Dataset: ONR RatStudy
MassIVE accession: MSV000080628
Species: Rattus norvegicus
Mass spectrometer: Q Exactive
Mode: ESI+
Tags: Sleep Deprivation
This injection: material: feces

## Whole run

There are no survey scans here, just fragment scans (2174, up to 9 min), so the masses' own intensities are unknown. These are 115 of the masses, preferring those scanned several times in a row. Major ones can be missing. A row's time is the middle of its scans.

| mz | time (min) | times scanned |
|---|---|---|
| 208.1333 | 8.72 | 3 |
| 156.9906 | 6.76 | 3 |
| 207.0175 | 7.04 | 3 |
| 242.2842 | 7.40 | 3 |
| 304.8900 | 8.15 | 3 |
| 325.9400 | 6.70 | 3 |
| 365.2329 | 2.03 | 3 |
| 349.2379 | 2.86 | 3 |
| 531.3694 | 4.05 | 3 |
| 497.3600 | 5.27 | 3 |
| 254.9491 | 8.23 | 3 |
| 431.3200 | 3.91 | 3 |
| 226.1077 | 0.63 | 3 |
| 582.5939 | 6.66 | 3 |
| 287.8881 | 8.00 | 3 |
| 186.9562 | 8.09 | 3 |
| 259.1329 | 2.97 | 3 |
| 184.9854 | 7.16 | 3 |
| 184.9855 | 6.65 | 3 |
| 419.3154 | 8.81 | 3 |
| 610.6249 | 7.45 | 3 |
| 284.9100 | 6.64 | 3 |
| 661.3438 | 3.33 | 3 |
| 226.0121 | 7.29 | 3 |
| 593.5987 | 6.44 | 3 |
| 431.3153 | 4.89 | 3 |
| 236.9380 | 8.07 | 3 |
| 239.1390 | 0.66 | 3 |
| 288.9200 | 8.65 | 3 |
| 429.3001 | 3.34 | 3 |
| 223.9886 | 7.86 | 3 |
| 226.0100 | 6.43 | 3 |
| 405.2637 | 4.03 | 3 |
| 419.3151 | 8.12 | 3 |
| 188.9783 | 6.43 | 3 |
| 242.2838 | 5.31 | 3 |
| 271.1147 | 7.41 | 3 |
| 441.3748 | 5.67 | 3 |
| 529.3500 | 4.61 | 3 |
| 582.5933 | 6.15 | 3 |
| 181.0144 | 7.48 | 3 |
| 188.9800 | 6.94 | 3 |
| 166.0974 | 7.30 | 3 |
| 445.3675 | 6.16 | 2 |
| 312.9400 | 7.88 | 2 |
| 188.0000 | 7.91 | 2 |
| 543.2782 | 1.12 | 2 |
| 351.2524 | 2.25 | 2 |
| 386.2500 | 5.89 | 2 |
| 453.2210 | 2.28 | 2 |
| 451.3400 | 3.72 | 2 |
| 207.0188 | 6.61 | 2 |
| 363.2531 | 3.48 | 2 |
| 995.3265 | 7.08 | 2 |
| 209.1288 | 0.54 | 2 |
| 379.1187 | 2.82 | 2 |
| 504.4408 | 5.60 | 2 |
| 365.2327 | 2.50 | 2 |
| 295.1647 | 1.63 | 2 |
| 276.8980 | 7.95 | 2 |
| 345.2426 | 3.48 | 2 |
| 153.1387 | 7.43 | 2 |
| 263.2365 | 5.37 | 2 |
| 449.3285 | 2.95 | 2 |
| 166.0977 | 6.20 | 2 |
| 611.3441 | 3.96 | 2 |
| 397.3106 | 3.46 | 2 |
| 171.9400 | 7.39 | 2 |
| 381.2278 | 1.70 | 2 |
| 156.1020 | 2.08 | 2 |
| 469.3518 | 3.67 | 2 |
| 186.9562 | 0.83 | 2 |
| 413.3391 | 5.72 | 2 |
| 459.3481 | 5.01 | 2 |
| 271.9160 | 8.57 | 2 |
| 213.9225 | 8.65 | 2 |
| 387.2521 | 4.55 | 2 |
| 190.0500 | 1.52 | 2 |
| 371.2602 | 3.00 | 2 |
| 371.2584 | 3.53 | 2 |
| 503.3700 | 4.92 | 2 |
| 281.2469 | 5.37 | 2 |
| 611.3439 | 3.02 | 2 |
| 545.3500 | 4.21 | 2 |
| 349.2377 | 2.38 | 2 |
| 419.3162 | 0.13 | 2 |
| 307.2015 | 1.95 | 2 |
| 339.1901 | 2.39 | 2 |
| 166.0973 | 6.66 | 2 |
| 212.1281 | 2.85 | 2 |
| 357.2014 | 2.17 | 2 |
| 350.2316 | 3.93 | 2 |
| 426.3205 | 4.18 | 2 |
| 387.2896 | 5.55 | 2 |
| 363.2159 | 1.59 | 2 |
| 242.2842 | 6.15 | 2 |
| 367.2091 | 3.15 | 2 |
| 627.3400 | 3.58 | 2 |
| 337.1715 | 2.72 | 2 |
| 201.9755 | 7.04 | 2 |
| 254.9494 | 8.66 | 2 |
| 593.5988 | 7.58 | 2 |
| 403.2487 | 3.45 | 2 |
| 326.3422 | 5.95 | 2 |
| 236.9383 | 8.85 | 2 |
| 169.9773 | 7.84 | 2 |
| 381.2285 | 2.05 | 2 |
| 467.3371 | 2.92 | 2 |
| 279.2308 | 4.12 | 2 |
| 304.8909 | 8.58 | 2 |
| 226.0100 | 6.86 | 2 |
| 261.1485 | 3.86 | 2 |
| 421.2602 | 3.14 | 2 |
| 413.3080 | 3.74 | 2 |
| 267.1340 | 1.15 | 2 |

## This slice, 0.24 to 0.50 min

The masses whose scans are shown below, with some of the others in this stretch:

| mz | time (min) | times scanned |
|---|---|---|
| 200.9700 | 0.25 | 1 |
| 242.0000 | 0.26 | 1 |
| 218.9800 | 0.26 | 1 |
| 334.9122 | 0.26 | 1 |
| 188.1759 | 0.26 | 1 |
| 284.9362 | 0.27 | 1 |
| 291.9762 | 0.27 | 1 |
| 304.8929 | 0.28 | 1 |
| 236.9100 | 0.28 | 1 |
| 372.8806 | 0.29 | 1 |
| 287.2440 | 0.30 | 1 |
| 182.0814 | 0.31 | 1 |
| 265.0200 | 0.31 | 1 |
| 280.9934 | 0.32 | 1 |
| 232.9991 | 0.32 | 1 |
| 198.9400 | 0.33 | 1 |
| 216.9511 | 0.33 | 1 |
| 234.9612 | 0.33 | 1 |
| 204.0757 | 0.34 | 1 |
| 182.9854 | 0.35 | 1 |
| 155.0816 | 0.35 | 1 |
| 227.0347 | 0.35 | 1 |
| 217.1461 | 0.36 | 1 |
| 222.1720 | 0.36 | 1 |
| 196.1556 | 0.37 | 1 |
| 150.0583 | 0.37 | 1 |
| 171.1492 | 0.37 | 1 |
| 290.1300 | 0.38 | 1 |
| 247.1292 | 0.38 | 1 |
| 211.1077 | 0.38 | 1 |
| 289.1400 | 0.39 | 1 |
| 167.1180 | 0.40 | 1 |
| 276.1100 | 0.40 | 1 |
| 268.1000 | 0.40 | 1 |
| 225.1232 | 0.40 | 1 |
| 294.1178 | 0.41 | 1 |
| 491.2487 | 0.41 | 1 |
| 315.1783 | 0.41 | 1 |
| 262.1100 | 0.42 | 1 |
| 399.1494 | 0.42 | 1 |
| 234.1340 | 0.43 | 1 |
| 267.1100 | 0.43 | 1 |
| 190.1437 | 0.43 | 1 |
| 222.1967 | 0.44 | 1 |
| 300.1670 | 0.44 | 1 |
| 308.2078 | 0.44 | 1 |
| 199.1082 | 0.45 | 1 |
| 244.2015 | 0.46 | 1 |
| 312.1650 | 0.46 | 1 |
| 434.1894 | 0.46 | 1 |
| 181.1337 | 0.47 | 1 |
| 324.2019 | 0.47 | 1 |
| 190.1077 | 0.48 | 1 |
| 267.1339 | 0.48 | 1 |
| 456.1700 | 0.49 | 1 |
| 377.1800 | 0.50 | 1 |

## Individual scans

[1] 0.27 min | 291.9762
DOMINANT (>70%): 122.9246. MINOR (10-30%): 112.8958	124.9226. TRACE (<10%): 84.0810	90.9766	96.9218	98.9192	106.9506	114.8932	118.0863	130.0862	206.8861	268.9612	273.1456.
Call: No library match. Formula: undetermined. Small ions: 84.0810 C5H10N+.

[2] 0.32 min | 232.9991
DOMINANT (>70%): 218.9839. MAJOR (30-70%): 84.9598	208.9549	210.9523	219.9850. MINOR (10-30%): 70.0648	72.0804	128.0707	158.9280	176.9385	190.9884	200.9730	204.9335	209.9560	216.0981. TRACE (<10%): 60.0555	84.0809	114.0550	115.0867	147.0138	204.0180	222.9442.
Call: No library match. Formula: undetermined. Neutral losses: CH4O to 200.9730, C2H2O to 190.9884.

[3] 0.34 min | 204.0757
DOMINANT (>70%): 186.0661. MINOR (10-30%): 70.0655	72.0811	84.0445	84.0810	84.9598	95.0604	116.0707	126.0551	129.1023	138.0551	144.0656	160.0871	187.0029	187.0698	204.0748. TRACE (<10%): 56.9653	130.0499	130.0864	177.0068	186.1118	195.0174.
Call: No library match. Ranked ion formulas (unconfirmed): C10H10N3O2+, score 0.82. The first would be C10H9N3O2 as [M+H]+. If C10H10N3O2+: fragment formulas: 186.0661 C10H8N3O+, 160.0871 C9H10N3+, 138.0551 C7H8NO2+, 126.0551 C6H8NO2+, 95.0604 C5H7N2+, 84.0445 C4H6NO+. Neutral losses: H2O to 186.0661, CO2 to 160.0871.

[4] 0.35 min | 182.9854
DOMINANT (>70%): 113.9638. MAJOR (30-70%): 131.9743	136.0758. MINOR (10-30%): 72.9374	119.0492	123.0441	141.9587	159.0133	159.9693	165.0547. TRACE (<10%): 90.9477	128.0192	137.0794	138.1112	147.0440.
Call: Likely iron adduct ion: FeC5H7N2O2+. Confidence 0.77.

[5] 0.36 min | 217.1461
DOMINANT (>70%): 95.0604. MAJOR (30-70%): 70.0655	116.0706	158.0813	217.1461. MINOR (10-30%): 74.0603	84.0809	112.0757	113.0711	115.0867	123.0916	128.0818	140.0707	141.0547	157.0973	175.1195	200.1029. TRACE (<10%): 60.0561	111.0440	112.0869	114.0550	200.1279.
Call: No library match. Formula: undetermined. Small ions: 123.0916 C7H11N2+, 95.0604 C5H7N2+, 84.0809 C5H10N+, 70.0655 C4H8N+. Commonly read as 70.0655 (proline immonium), though other structures fit.

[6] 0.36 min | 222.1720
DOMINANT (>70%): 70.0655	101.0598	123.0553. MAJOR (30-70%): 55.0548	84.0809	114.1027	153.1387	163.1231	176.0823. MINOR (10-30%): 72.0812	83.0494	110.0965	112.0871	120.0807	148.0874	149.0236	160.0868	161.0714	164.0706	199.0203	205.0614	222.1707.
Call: Ion formula probably C11H20N5+. The call may need more than this one scan. Confidence 0.68.

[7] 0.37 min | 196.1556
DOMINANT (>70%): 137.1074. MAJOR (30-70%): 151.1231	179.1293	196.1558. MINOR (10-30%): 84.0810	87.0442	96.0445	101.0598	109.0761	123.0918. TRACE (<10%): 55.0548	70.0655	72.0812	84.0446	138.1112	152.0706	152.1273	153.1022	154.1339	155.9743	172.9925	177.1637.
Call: Fragments: 179.1293 C9H15N4+, 137.1074 C8H13N2+, 109.0761 C6H9N2+. Likely formula C9H17N5 ([M+H]+, ion C9H18N5+). Confidence 0.77.

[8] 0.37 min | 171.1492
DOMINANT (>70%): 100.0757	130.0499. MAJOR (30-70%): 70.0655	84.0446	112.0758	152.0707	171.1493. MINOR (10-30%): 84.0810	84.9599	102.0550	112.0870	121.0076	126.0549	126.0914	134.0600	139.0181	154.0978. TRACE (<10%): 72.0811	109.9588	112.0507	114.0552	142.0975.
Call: Likely formula C9H18N2O ([M+H]+, ion C9H19N2O+). Confidence 0.80.
Chance of each structure for C9H18N2O [M+H]+:
  1-[(2R,5S)-5-ethyl-2-methylpiperazin-1-yl]ethanone, CCC1CN(C(C)=O)C(C)CN1, p=0.08
  N-(4-aminobutyl)pent-2-enamide, CCC=CC(=O)NCCCCN (in silico), p=0.04
  other, p=0.88

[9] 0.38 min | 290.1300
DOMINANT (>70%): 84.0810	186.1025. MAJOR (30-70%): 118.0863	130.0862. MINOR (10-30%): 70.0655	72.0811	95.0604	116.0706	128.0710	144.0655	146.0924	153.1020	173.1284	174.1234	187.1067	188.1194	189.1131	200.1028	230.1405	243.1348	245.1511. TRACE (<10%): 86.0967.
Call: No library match. Formula: undetermined. Small ions: 118.0863 C5H12NO2+, 116.0706 C5H10NO2+, 84.0810 C5H10N+, 72.0811 C4H10N+, 70.0655 C4H8N+. Commonly read as 84.0810 (lysine or pipecolate immonium), 70.0655 (proline immonium), though other structures fit.

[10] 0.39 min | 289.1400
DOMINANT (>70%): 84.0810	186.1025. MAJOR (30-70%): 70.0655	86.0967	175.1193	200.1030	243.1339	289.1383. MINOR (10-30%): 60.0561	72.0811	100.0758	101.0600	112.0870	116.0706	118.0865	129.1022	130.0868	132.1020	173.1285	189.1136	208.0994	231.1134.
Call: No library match. Formula: undetermined. Neutral losses: CH2O2 to 243.1339. Small ions: 116.0706 C5H10NO2+, 86.0967 C5H12N+, 84.0810 C5H10N+, 72.0811 C4H10N+, 70.0655 C4H8N+. Commonly read as 86.0967 (leucine or isoleucine immonium), 84.0810 (lysine or pipecolate immonium), 70.0655 (proline immonium), though other structures fit.

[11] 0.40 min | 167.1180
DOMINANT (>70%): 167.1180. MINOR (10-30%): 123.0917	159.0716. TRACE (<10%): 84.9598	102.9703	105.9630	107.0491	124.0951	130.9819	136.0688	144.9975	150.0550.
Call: Fragment formulas: 123.0917 C7H11N2+, 107.0491 C7H7O+. Ion formula probably C9H15N2O+. Confidence 0.82.

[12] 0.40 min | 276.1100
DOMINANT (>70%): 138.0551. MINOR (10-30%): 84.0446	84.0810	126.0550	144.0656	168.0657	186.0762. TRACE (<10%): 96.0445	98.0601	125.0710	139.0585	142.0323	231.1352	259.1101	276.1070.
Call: Fragments: 186.0762 C8H12NO4+, 168.0657 C8H10NO3+, 144.0656 C6H10NO3+, 138.0551 C7H8NO2+, 126.0550 C6H8NO2+, 84.0446 C4H6NO+. [M+H-H2O]+ of C11H19NO8, probably N-Acetylmuramic Acid, CC(=O)NC1C(O)OC(CO)C(O)C1OC(C)C(=O)O. Confidence 0.74.
Chance of each structure:
  N-Acetylmuramic Acid, CC(=O)NC1C(O)OC(CO)C(O)C1OC(C)C(=O)O as [M+H-H2O]+, p=0.74
  CC(O)=NC1C2OCC(O2)C(O)C1OC(C)C(=O)O as [M+H]+, p=0.13
  other, p=0.13

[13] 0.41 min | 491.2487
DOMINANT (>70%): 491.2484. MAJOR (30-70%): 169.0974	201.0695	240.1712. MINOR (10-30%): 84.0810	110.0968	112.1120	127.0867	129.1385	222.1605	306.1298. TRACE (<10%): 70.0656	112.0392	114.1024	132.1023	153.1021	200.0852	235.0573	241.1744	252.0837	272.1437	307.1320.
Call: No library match. Formula: undetermined. Small ions: 129.1385 C7H17N2+, 112.1120 C7H14N+, 110.0968 C7H12N+, 84.0810 C5H10N+, 70.0656 C4H8N+. Commonly read as 84.0810 (lysine or pipecolate immonium), though other structures fit.

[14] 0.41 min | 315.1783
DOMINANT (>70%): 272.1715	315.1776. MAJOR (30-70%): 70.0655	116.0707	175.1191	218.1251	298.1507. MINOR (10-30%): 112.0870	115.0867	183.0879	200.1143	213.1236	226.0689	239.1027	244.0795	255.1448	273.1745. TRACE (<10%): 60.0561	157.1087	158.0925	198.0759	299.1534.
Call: Assigned ions: 298.1507 C12H20N5O4+, 272.1715 C11H22N5O3+, 116.0707 C5H10NO2+, 70.0655 C4H8N+. Likely formula C12H22N6O4 ([M+H]+, ion C12H23N6O4+). Confidence 0.99.

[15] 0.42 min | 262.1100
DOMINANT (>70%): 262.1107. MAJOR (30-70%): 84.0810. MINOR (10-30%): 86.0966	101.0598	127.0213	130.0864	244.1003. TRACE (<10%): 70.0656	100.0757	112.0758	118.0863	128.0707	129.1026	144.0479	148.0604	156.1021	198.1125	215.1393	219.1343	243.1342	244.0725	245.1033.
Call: Ion formula probably C11H20NO4S+. This scan alone may not settle the call. Confidence 0.72.

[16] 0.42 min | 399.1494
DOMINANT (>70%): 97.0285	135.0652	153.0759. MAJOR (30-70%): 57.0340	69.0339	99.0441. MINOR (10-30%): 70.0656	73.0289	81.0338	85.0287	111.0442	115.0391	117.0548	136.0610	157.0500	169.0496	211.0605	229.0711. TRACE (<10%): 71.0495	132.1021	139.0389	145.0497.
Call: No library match. Formula: undetermined. Small ions: 117.0548 C5H9O3+, 115.0391 C5H7O3+, 85.0287 C4H5O2+, 70.0656 C4H8N+, 57.0340 C3H5O+.

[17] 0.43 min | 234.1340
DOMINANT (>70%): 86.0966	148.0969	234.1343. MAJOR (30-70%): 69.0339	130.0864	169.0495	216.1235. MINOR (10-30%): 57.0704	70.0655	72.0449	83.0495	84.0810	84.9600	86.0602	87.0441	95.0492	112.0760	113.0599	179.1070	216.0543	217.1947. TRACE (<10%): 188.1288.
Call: Assigned product ions: 216.1235 C10H18NO4+, 148.0969 C6H14NO3+, 130.0864 C6H12NO2+, 86.0966 C5H12N+, 70.0655 C4H8N+, 69.0339 C4H5O+. Likely formula C10H19NO5 ([M+H]+, ion C10H20NO5+). Confidence 0.94.

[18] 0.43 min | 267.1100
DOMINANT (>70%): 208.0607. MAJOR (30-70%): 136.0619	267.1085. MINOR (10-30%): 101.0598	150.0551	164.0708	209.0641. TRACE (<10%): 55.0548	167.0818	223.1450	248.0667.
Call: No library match. Ranked ion formulas (unconfirmed): C11H15N4O4+, score 0.67. The first would be C11H14N4O4 as [M+H]+. If C11H15N4O4+: assigned product ions: 208.0607 C10H10NO4+, 164.0708 C9H10NO2+, 150.0551 C8H8NO2+, 101.0598 C5H9O2+.

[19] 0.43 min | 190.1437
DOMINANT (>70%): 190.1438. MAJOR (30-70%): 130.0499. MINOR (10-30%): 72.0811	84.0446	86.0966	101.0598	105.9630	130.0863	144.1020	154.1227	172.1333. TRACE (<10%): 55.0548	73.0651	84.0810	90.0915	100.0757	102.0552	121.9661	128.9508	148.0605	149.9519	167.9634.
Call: Fragments: 172.1333 C9H18NO2+, 144.1020 C7H14NO2+, 130.0863 C6H12NO2+, 101.0598 C5H9O2+. Likely formula C9H19NO3 ([M+H]+, ion C9H20NO3+). Confidence 0.90.

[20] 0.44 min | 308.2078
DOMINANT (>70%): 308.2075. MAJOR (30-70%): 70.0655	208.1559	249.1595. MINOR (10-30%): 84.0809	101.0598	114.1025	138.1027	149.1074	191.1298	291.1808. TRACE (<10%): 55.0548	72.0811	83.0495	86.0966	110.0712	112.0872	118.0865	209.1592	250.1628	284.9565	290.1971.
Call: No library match. Formula: undetermined. Neutral losses: NH3 to 291.1808, H2O to 290.1971. Small ions: 86.0966 C5H12N+, 84.0809 C5H10N+, 72.0811 C4H10N+, 70.0655 C4H8N+, 55.0548 C4H7+. Commonly read as 86.0966 (leucine or isoleucine immonium), 84.0809 (lysine or pipecolate immonium), 70.0655 (proline immonium), though other structures fit.

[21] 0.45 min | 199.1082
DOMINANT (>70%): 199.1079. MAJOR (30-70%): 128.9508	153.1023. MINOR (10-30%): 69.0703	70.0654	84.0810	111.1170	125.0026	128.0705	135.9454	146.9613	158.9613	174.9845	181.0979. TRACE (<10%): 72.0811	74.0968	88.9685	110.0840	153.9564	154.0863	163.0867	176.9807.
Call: Assigned ions: 181.0979 C9H13N2O2+, 153.1023 C8H13N2O+, 128.0705 C6H10NO2+, 84.0810 C5H10N+, 70.0654 C4H8N+, 69.0703 C5H9+. Likely formula C9H14N2O3 ([M+H]+, ion C9H15N2O3+). Confidence 0.81.

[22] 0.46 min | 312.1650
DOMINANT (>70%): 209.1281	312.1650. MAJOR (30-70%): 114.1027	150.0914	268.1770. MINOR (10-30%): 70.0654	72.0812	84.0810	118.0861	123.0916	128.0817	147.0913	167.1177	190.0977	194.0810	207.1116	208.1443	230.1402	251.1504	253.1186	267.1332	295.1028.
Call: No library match. Formula: undetermined. Neutral losses: CO2 to 268.1770. Small ions: 147.0913 C9H11N2+, 118.0861 C5H12NO2+, 84.0810 C5H10N+, 72.0812 C4H10N+, 70.0654 C4H8N+. Commonly read as 84.0810 (lysine or pipecolate immonium), 70.0654 (proline immonium), though other structures fit.

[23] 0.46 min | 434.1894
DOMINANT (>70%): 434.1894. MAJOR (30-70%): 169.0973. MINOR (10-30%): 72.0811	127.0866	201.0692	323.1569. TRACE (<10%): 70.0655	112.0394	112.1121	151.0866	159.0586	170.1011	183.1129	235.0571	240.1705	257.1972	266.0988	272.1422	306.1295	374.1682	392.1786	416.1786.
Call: Assigned ions: 323.1569 C12H27N4O2S2+, 169.0973 C8H13N2O2+, 127.0866 C6H11N2O+, 72.0811 C4H10N+. Likely formula C17H31N5O4S2 ([M+H]+, ion C17H32N5O4S2+). Confidence 0.87. Likely class: Carboxylic acids and derivatives.

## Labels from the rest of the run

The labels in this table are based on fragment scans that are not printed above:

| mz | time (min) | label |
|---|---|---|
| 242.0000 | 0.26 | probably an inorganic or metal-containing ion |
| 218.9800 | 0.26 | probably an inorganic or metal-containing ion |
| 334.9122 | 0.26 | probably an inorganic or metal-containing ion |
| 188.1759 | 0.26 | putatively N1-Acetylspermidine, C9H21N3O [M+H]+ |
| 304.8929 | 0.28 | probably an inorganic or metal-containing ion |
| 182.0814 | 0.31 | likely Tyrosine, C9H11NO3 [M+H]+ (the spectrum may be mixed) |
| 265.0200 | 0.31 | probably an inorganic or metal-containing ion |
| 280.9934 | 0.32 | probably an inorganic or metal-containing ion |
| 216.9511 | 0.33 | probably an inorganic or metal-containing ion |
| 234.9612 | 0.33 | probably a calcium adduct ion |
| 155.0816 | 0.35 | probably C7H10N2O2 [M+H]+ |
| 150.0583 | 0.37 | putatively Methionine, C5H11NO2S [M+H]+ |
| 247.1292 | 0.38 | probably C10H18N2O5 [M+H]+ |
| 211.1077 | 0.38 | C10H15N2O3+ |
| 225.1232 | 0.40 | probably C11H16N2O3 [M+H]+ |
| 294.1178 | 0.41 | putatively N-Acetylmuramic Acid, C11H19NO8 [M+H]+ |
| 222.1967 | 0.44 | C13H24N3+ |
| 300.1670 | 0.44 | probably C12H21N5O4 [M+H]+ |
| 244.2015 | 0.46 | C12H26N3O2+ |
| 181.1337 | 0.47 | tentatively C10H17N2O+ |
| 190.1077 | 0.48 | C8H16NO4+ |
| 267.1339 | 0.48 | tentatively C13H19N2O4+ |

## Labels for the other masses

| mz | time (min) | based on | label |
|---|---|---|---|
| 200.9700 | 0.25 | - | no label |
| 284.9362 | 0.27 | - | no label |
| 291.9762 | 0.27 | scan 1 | no label |
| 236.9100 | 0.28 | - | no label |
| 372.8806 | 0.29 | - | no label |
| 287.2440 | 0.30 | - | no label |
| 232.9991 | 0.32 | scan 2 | no label |
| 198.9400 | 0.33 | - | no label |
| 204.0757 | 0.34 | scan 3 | no label |
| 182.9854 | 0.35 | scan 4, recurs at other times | probably an iron adduct ion (perhaps background, or a peak's tail) |
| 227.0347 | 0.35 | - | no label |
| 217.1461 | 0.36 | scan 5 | no label |
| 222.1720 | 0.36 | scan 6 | tentatively C11H20N5+ |
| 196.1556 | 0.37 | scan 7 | probably C9H17N5 [M+H]+ |
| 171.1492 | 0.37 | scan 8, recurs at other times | probably C9H18N2O [M+H]+ (perhaps background, or a peak's tail) |
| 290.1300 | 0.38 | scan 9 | no label |
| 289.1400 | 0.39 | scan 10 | no label |
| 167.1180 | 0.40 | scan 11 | tentatively C9H15N2O+ |
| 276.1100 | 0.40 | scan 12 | likely N-Acetylmuramic Acid, C11H19NO8 [M+H-H2O]+ |
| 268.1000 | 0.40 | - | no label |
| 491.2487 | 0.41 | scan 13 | no label |
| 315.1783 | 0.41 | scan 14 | probably C12H22N6O4 [M+H]+ |
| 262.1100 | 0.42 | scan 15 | tentatively C11H20NO4S+ |
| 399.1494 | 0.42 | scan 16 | no label |
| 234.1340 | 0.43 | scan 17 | probably C10H19NO5 [M+H]+ |
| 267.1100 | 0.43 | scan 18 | no label |
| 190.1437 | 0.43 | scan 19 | probably C9H19NO3 [M+H]+ |
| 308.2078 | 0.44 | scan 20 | no label |
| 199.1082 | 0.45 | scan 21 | probably C9H14N2O3 [M+H]+ |
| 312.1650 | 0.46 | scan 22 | no label |
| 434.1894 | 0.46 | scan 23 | probably C17H31N5O4S2 [M+H]+ |
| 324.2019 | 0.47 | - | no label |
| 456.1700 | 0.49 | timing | probably [M+Na]+ of the molecule that gives 434.1894 (C17H31N5O4S2) |
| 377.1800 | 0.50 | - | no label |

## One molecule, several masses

- At 0.46 min, 2 masses probably come from one molecule, C17H31N5O4S2: 434.1894 [M+H]+ and 456.1700 [M+Na]+.